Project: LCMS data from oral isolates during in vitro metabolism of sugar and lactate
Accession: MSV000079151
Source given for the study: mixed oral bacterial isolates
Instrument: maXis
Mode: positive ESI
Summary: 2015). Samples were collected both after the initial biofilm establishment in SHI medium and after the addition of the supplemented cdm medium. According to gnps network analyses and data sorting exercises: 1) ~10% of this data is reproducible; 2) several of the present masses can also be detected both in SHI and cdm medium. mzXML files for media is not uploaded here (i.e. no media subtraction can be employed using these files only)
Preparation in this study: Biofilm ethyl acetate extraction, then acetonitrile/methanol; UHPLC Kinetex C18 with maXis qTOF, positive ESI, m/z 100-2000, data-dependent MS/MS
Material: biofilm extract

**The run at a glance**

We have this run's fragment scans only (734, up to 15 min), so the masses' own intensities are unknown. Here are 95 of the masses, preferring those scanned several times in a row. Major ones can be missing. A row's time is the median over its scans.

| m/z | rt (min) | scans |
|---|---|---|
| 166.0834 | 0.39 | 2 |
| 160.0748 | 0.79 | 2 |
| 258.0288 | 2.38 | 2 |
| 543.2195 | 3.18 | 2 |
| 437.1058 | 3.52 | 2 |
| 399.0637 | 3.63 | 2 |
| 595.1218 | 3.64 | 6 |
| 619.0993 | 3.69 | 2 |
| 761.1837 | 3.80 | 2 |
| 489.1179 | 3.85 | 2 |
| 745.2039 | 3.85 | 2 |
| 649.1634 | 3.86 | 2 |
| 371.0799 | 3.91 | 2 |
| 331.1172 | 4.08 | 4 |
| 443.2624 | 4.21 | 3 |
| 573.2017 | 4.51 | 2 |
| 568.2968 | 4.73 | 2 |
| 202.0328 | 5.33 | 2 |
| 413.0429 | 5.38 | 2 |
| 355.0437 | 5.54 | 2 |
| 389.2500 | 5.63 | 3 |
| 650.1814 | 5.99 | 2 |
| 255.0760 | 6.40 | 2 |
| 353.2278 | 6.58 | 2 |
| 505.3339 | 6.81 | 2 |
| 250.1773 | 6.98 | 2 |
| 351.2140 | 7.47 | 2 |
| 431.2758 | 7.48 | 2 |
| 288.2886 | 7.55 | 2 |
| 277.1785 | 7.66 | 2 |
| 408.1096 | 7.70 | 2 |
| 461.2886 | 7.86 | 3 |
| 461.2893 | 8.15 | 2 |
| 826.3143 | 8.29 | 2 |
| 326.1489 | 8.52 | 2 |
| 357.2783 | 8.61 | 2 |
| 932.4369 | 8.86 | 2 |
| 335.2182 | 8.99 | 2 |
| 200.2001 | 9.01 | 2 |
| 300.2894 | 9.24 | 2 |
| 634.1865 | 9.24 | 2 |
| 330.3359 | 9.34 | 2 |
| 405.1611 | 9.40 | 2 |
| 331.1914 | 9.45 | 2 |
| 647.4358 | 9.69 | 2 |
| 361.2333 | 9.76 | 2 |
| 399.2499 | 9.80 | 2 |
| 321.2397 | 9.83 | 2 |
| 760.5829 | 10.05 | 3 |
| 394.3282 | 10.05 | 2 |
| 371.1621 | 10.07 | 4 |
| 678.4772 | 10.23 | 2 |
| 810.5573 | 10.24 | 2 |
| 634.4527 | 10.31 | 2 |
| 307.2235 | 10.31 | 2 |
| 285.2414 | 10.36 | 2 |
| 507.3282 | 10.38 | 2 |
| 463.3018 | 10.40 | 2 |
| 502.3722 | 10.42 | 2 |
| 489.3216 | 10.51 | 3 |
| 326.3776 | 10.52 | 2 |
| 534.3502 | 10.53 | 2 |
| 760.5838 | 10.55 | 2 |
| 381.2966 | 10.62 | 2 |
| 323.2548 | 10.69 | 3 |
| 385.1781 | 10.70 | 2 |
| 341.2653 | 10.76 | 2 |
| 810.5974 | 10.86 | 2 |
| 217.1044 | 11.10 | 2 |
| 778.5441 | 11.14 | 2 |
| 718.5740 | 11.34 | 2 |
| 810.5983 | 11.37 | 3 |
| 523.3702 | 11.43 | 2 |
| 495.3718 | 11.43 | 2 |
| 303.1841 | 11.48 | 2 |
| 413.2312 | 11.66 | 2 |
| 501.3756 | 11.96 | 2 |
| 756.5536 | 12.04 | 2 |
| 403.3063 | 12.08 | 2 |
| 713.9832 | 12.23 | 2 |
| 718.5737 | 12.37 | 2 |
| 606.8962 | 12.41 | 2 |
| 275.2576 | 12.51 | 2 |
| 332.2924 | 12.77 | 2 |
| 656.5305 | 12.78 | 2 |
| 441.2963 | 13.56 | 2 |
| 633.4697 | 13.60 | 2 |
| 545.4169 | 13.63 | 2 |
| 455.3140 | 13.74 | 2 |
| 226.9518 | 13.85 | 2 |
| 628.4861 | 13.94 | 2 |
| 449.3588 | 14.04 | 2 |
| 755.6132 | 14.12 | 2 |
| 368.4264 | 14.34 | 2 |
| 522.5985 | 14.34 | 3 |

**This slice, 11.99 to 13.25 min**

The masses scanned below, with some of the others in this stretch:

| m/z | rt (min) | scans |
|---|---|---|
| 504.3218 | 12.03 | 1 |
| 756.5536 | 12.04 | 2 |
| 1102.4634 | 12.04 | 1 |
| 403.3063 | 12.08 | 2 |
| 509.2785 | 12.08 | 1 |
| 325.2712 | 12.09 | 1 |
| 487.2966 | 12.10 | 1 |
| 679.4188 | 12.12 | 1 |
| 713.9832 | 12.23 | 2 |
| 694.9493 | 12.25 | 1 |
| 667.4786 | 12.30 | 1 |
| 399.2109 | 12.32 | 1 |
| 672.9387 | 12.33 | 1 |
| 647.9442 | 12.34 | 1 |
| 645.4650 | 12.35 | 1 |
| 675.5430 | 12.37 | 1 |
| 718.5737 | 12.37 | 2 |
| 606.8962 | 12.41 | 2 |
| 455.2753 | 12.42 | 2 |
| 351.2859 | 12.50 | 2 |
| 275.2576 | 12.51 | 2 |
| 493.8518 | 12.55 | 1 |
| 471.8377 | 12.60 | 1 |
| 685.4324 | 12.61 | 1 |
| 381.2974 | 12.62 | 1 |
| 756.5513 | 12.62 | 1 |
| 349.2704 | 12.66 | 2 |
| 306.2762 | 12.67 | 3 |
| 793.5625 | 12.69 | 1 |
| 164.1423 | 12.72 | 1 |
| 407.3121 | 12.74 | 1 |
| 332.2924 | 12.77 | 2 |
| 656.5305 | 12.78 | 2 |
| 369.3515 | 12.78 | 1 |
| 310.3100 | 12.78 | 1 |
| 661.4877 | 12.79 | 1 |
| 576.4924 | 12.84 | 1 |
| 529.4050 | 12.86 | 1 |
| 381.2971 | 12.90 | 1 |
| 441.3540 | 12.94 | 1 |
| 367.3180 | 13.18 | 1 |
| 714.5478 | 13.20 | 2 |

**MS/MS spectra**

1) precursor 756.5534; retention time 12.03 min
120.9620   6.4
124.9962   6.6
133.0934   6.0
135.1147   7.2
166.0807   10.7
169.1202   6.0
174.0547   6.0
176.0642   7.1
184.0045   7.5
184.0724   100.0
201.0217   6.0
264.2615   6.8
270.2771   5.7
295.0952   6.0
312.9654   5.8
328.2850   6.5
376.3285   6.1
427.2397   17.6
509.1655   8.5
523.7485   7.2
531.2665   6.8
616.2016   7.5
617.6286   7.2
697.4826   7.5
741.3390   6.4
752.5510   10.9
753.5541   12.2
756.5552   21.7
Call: Likely the lipid PC 34:3 (C42H78NO8P, [M+H]+). Estimated probability 0.74.
Peaks:
756.5552 precursor
697.4826 C39H70O8P+ (loss of C3H9N)
427.2397 C19H40O8P+
328.2850 C19H38NO3+
270.2771 C17H36NO+
184.0724 C5H15NO4P+
174.0547 C10H8NO2+
169.1202 C10H17O2+
135.1147 C10H15+

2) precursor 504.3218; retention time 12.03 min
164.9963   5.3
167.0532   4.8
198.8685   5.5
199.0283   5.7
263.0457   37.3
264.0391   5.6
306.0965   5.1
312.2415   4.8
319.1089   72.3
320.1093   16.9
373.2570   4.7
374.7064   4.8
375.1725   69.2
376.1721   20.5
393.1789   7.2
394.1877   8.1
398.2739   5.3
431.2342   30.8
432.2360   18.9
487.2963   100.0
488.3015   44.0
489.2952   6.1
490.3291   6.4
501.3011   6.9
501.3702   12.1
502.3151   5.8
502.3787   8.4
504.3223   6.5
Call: Best ion formula, uncertain: C29H47NO4P+. Estimated probability 0.57.
Peaks:
487.2963 C29H44O4P+ (loss of NH3)
431.2342 C25H36O4P+ (loss of C4H11N)
375.1725 C21H28O4P+
319.1089 C17H20O4P+
264.0391 C12H11NO4P+
Chance of each structure for C29H43O4P [M+NH4]+:
CC(C)(C)c1cc2c(c(C(C)(C)C)c1)OP(=O)(O)Oc1c(cc(C(C)(C)C)cc1C(C)(C)C)C2: 36%
other: 64%

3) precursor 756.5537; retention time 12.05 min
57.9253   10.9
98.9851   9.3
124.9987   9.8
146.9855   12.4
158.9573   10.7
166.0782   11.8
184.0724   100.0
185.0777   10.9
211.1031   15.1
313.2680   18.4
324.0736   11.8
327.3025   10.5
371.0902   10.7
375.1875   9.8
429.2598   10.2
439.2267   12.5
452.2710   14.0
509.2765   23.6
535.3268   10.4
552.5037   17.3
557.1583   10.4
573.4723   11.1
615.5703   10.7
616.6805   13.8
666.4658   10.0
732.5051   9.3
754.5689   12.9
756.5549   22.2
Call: Likely the lipid PC 34:3 (C42H78NO8P, [M+H]+). Estimated probability 0.74.
Peaks:
756.5549 precursor
615.5703 C41H75O3+
452.2710 C21H43NO7P+
429.2598 C19H42O8P+
327.3025 C24H39+
184.0724 C5H15NO4P+
146.9855 C4H4O4P+
124.9987 C2H6O4P+
98.9851 H4O4P+

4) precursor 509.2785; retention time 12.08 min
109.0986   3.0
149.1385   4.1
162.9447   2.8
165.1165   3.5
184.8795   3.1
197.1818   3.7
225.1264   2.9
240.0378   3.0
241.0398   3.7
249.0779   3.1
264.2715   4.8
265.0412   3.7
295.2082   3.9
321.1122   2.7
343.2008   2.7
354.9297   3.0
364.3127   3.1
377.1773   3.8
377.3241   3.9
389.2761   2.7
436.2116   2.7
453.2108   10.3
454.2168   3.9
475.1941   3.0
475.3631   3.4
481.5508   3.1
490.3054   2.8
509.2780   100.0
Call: Best ion formula, uncertain: C29H43NaO4P+. Another ion of the same compound would help confirm this.

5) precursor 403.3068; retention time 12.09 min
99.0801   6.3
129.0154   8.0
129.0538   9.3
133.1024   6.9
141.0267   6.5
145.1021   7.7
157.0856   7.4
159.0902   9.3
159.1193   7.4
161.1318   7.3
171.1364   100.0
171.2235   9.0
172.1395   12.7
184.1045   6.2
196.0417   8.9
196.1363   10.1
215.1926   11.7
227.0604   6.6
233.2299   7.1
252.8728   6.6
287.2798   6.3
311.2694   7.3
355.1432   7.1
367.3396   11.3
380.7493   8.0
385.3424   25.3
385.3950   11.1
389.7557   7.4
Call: Best ion formula, uncertain: C22H43O6+. Estimated probability 0.57.
Peaks:
171.1364 C10H19O2+
161.1318 C12H17+
157.0856 C8H13O3+
145.1021 C11H13+
133.1024 C10H13+
129.0538 C6H9O3+
99.0801 C6H11O+
Chance of each structure for C22H42O6 [M+H]+:
Triethylene glycol bis(2-ethylhexanoate), CCCCC(CC)C(=O)OCCOCCOCCOC(=O)C(CC)CCCC: 12%
2-[2-[2-(2-ethylhexanoyloxy)ethoxy]ethoxy]ethyl octanoate, CCCCCCCC(=O)OCCOCCOCCOC(=O)C(CC)CCCC: 3%
other: 85%

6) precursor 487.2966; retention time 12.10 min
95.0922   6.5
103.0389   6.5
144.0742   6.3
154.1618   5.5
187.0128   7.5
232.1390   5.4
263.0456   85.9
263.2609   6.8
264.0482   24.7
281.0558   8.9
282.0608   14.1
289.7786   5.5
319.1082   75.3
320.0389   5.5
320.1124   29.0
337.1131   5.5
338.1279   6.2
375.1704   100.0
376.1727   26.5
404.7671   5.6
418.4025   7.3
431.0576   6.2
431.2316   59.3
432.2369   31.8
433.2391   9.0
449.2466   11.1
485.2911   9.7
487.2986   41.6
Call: [M+H]+ of C29H43O4P; best candidate, uncertain: CC(C)(C)c1cc2c(c(C(C)(C)C)c1)OP(=O)(O)Oc1c(cc(C(C)(C)C)cc1C(C)(C)C)C2. Estimated probability 0.53.
Peaks:
487.2986 precursor
431.2316 C25H36O4P+ (loss of C4H8)
375.1704 C21H28O4P+
319.1082 C17H20O4P+
187.0128 C7H8O4P+
Chance of each structure for C29H43O4P [M+H]+:
CC(C)(C)c1cc2c(c(C(C)(C)C)c1)OP(=O)(O)Oc1c(cc(C(C)(C)C)cc1C(C)(C)C)C2: 53%
COP1(=O)Oc2c(cc(C(C)(C)C)cc2C(C)(C)C)-c2cc(C(C)(C)C)cc(C(C)(C)C)c2O1: 3%
CC(C)(C)c1cc(C(C)(C)C)c2cc1Cc1cc(c(C(C)(C)C)cc1C(C)(C)C)OP(=O)(O)O2: 3%
other: 41%

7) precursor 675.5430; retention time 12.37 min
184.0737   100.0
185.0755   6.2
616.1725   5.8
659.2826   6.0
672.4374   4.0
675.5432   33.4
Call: Fragments are those of a sphingomyelin. Mass fits SM 32:1;O2, C37H75N2O6P, as [M+H]+.

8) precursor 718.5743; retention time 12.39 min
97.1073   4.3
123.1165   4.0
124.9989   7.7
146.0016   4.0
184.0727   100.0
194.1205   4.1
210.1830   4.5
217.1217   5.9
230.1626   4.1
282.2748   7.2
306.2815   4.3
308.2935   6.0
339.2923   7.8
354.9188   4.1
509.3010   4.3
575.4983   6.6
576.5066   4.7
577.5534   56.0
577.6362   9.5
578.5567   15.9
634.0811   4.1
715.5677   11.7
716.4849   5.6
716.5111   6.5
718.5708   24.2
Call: Best ion formula, uncertain: C40H81NO7P+. Estimated probability 0.66. Likely class: Glycerophospholipids.
Peaks:
718.5708 precursor
577.5534 C38H73O3+
576.5066 C33H71NO4P+
308.2935 C20H38NO+
306.2815 C20H36NO+
217.1217 C14H17O2+
210.1830 C13H24NO+
184.0727 C5H15NO4P+
146.0016 C4H5NO3P+
124.9989 C2H6O4P+
123.1165 C9H15+

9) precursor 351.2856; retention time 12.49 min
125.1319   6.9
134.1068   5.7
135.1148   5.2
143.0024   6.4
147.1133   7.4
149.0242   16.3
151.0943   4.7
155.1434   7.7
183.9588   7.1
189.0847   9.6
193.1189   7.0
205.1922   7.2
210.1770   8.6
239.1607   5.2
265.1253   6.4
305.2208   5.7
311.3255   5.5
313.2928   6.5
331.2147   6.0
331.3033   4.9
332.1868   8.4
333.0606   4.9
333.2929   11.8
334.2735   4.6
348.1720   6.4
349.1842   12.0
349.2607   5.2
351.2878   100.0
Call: Small ions: 125.1319 C9H17+. No confident formula. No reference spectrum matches.

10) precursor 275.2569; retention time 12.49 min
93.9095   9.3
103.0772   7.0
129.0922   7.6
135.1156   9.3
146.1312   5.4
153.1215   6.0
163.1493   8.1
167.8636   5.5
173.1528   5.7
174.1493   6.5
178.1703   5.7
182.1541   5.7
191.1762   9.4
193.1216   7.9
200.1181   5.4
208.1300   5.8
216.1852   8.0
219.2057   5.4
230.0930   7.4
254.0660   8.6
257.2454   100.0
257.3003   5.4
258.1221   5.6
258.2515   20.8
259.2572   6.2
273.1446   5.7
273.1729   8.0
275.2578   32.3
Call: Precursor loses H2O to 257.2454. Formula candidates: C16H35O3+, score 0.66. The first would be C16H34O3 as [M+H]+. Assuming C16H35O3+: fragments: 257.2454 C16H33O2+, 173.1528 C10H21O2+, 135.1156 C10H15+, 129.0922 C7H13O2+. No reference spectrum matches.

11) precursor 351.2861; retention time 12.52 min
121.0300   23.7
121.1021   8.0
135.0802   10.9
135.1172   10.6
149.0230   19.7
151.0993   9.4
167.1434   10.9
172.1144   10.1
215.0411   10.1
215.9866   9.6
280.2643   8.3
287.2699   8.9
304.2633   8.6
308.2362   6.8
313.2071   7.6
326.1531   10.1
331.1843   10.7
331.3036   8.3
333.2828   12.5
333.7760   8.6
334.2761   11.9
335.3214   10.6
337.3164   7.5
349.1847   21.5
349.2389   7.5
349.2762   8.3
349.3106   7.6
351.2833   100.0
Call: Precursor loses CH2O2 + H2O to 287.2699. Small ions: 135.1172 C10H15+, 121.1021 C9H13+. No confident formula. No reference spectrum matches.

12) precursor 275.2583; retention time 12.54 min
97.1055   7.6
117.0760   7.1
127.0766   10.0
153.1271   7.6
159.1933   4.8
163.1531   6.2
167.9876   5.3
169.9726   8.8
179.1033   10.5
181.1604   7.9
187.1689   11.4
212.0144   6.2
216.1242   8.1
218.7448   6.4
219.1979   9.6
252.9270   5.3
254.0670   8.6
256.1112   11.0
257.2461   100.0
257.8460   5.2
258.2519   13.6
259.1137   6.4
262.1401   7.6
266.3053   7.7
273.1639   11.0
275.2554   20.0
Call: Precursor loses H2O to 257.2461. Formula candidates: C16H35O3+, score 0.82. The first would be C16H34O3 as [M+H]+. Assuming C16H35O3+: fragment formulas: 257.2461 C16H33O2+, 187.1689 C11H23O2+. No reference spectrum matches.

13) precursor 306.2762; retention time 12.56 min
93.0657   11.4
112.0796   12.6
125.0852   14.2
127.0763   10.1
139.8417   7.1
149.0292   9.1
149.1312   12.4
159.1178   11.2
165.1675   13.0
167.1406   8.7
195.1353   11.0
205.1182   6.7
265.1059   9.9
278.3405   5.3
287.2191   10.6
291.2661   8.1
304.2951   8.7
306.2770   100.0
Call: Best ion formula, uncertain: C18H37NNaO+. Another ion of the same compound would help confirm this.

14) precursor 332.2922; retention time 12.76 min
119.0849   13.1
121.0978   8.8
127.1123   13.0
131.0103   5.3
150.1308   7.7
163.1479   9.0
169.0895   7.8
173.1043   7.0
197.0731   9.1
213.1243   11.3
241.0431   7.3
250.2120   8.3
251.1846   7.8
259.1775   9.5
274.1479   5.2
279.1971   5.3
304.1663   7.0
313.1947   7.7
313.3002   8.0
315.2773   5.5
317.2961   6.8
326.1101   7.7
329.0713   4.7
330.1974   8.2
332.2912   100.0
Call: Best ion formula, uncertain: C20H39NNaO+. Another ion of the same compound would help confirm this.

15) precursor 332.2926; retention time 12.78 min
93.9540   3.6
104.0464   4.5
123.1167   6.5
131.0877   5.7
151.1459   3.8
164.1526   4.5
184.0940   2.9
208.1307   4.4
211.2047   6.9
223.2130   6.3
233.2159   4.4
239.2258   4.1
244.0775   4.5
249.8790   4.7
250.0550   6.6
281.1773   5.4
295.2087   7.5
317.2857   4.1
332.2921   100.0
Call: Best ion formula, uncertain: C20H39NNaO+. Another ion of the same compound would help confirm this.

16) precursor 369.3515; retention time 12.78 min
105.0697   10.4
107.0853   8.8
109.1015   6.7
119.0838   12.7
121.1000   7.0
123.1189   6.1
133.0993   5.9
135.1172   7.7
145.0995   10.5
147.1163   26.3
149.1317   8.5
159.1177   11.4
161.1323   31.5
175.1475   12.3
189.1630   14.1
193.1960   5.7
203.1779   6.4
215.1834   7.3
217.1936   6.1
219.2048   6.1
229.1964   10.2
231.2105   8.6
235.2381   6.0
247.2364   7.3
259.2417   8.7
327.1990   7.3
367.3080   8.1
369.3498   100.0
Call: Composition C27H45+; not identified further. Estimated probability 1.00. Likely class: Steroids and steroid derivatives.
Peaks:
369.3498 precursor
259.2417 C19H31+
231.2105 C17H27+
229.1964 C17H25+
217.1936 C16H25+
203.1779 C15H23+
193.1960 C14H25+
189.1630 C14H21+
175.1475 C13H19+
161.1323 C12H17+
159.1177 C12H15+
149.1317 C11H17+
147.1163 C11H15+
145.0995 C11H13+
135.1172 C10H15+
133.0993 C10H13+
121.1000 C9H13+
119.0838 C9H11+
109.1015 C8H13+
107.0853 C8H11+
105.0697 C8H9+

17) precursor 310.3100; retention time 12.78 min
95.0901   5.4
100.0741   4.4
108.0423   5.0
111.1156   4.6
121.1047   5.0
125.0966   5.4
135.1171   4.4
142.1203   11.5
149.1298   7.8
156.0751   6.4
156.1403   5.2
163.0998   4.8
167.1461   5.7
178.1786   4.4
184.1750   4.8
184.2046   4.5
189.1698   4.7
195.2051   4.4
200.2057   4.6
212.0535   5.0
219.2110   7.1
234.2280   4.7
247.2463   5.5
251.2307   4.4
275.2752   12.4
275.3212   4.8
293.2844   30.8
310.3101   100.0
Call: Best ion formula, uncertain: C20H40NO+.

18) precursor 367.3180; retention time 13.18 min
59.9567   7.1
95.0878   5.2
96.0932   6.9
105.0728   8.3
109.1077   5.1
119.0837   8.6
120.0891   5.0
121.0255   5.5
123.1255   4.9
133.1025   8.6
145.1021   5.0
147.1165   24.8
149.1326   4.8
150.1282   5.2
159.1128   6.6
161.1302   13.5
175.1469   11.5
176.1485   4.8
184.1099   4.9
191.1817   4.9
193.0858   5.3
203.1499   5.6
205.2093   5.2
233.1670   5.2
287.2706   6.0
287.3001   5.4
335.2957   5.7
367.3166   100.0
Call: Small ions: 150.1282 C10H16N+. No confident formula. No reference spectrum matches.

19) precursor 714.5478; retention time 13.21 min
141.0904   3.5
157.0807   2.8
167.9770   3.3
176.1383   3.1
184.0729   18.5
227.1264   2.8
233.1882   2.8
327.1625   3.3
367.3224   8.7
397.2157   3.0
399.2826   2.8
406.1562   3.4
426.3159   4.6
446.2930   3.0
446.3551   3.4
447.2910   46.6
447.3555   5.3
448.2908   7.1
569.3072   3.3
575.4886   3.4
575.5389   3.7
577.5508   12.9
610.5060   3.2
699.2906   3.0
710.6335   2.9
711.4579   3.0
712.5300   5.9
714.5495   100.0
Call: Formula candidates: C40H77NO7P+, score 0.30. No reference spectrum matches.

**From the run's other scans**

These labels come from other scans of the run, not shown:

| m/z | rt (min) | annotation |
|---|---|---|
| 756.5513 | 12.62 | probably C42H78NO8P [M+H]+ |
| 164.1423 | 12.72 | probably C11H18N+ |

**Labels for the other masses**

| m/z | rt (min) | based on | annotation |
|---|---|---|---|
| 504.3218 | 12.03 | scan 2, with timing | probably [M+NH4]+ of the molecule that gives 487.2966 (C29H43O4P), usually a lab contaminant |
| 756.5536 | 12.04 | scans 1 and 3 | likely PC 34:3, C42H78NO8P [M+H]+ |
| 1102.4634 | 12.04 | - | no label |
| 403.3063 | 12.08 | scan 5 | tentatively C22H43O6+ |
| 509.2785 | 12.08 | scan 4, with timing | probably [M+Na]+ of the molecule that gives 487.2966 (C29H43O4P), usually a lab contaminant |
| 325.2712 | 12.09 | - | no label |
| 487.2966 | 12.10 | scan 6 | tentatively CC(C)(C)c1cc2c(c(C(C)(C)C)c1)OP(=O)(O)Oc1c(cc(C(C)(C)C)cc1C(C)(C)C)C2, C29H43O4P [M+H]+, usually a lab contaminant |
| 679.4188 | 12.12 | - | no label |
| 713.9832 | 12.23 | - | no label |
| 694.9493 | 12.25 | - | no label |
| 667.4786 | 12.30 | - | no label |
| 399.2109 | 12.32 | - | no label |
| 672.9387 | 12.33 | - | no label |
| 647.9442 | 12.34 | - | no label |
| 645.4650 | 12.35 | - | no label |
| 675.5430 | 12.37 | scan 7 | SM 32:1;O2, C37H75N2O6P [M+H]+ |
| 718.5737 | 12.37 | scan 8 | tentatively C40H81NO7P+ |
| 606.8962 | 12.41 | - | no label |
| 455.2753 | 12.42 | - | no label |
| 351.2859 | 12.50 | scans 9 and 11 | no label |
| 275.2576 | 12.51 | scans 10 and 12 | no label |
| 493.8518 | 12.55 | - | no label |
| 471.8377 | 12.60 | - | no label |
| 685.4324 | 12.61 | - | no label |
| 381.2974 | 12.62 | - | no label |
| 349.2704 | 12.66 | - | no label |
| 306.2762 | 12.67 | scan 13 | tentatively C18H37NNaO+ |
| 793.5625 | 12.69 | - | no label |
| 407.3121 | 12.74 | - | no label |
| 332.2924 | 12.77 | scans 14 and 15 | tentatively C20H39NNaO+ |
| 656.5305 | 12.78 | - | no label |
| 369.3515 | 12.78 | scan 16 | C27H45+ |
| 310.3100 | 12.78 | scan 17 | tentatively C20H40NO+ |
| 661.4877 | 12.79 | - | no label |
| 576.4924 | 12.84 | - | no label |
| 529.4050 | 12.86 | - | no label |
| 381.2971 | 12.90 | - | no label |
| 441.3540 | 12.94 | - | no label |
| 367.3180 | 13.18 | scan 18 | no label |
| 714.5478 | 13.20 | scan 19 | no label |

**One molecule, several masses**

- At 12.10 min, 3 masses probably come from one molecule, tentatively CC(C)(C)c1cc2c(c(C(C)(C)C)c1)OP(=O)(O)Oc1c(cc(C(C)(C)C)cc1C(C)(C)C)C2 (C29H43O4P), usually a lab contaminant: 487.2966 [M+H]+, 509.2785 [M+Na]+ and 504.3218 [M+NH4]+.